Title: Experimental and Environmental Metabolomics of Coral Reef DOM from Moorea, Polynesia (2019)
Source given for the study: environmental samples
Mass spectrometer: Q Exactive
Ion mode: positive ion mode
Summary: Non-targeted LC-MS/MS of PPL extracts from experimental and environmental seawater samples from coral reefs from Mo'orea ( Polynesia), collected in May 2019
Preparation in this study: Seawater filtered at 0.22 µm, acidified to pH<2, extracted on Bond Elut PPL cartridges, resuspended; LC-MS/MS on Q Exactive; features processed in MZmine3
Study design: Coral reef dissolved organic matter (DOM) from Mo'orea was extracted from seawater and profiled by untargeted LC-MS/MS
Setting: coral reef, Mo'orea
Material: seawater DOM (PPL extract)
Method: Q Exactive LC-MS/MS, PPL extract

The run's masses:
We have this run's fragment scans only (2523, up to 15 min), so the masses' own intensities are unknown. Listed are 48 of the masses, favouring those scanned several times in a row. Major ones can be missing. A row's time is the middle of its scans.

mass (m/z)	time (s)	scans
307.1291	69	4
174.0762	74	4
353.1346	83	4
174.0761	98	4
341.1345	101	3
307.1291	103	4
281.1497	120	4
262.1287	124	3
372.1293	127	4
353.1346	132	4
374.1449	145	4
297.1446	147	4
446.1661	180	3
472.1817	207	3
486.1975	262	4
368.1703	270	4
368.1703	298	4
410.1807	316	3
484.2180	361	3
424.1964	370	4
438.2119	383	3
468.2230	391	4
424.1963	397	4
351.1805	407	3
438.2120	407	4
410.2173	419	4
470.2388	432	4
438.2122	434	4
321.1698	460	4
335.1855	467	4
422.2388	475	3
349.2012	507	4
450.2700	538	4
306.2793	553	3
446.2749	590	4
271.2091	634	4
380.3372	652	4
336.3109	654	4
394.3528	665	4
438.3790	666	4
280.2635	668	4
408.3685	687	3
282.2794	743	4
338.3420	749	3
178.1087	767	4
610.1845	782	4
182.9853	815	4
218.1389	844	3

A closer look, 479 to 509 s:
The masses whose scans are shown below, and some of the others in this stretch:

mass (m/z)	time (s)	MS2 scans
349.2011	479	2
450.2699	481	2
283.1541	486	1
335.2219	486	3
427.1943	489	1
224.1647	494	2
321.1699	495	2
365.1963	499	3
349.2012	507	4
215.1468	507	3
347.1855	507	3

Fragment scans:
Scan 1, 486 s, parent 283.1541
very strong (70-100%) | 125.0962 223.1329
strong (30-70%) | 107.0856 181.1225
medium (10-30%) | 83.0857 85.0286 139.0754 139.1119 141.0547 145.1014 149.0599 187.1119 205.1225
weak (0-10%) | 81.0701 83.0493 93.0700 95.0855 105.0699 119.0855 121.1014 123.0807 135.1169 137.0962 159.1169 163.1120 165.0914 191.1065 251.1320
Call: Likely formula C15H22O5 ([M+H]+, ion C15H23O5+).
Annotated peaks:
- 81.0701: C6H9+
- 83.0493: C5H7O+
- 83.0857: C6H11+
- 85.0286: C4H5O2+
- 93.0700: C7H9+
- 95.0855: C7H11+
- 105.0699: C8H9+
- 107.0856: C8H11+
- 119.0855: C9H11+
- 121.1014: C9H13+
- 123.0807: C8H11O+
- 125.0962: C8H13O+
- 135.1169: C10H15+
- 137.0962: C9H13O+
- 139.0754: C8H11O2+
- 139.1119: C9H15O+
- 141.0547: C7H9O3+
- 145.1014: C11H13+
- 149.0599: C9H9O2+
- 159.1169: C12H15+
- 163.1120: C11H15O+
- 165.0914: C10H13O2+
- 181.1225: C11H17O2+
- 187.1119: C13H15O+
- 191.1065: C12H15O2+ (loss of C3H8O3)
- 205.1225: C13H17O2+ (loss of C2H6O3)
- 223.1329: C13H19O3+ (loss of C2H4O2)

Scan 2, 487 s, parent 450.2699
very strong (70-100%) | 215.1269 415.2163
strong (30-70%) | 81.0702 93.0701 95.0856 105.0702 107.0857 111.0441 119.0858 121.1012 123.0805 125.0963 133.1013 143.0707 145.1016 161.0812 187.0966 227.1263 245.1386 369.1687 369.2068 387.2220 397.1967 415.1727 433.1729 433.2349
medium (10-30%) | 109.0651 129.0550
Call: Likely formula C21H36O9 ([M+NH4]+, ion C21H40NO9+). A better scan would help confirm this.
Annotated peaks:
- 81.0702: C6H9+
- 93.0701: C7H9+
- 95.0856: C7H11+
- 105.0702: C8H9+
- 107.0857: C8H11+
- 109.0651: C7H9O+
- 111.0441: C6H7O2+
- 119.0858: C9H11+
- 121.1012: C9H13+
- 123.0805: C8H11O+
- 125.0963: C8H13O+
- 129.0550: C6H9O3+
- 133.1013: C10H13+
- 143.0707: C7H11O3+
- 145.1016: C11H13+
- 161.0812: C7H13O4+
- 187.0966: C9H15O4+
- 245.1386: C12H21O5+

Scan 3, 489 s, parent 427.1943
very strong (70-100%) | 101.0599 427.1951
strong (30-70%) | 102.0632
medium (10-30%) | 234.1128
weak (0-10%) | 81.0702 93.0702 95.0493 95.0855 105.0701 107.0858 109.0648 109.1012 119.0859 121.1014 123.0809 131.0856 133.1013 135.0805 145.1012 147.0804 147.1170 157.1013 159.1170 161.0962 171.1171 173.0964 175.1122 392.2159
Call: Tentative composition C19H32NaO9+. This ion alone may not settle the call.
Annotated peaks:
- 93.0702: C7H9+
- 95.0855: C7H11+
- 101.0599: C5H9O2+
- 107.0858: C8H11+
- 109.0648: C7H9O+
- 109.1012: C8H13+
- 119.0859: C9H11+
- 121.1014: C9H13+
- 123.0809: C8H11O+
- 133.1013: C10H13+
- 135.0805: C9H11O+
- 145.1012: C11H13+
- 147.0804: C10H11O+
- 173.0964: C12H13O+
- 427.1951: precursor

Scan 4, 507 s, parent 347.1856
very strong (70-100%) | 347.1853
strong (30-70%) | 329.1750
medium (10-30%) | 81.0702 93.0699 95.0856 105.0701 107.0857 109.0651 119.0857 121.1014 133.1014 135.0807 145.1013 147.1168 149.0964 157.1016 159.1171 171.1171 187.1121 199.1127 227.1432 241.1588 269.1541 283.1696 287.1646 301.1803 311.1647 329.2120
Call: The ion is C20H27O5+.
Annotated peaks:
- 81.0702: C6H9+
- 93.0699: C7H9+
- 95.0856: C7H11+
- 105.0701: C8H9+
- 107.0857: C8H11+
- 109.0651: C7H9O+
- 119.0857: C9H11+
- 121.1014: C9H13+
- 133.1014: C10H13+
- 135.0807: C9H11O+
- 145.1013: C11H13+
- 147.1168: C11H15+
- 149.0964: C10H13O+
- 157.1016: C12H13+
- 159.1171: C12H15+
- 171.1171: C13H15+
- 187.1121: C13H15O+
- 199.1127: C14H15O+
- 227.1432: C16H19O+
- 241.1588: C17H21O+
- 269.1541: C18H21O2+ (loss of C2H6O3)
- 283.1696: C19H23O2+ (loss of CH2O2 + H2O)
- 287.1646: C18H23O3+ (loss of C2H4O2)
- 301.1803: C19H25O3+ (loss of CH2O2)
- 311.1647: C20H23O3+ (loss of 2 H2O)
- 329.1750: C20H25O4+ (loss of H2O)
- 347.1853: precursor

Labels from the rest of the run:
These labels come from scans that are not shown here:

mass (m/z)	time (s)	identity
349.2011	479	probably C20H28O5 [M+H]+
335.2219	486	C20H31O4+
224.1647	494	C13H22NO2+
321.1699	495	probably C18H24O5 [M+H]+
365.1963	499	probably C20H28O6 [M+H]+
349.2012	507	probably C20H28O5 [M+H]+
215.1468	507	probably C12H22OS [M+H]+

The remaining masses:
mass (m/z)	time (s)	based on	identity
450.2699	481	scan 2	probably C21H36O9 [M+NH4]+
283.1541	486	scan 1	probably C15H22O5 [M+H]+
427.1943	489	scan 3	tentatively C19H32NaO9+
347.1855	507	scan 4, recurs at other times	C20H27O5+ (perhaps background, or a peak's tail)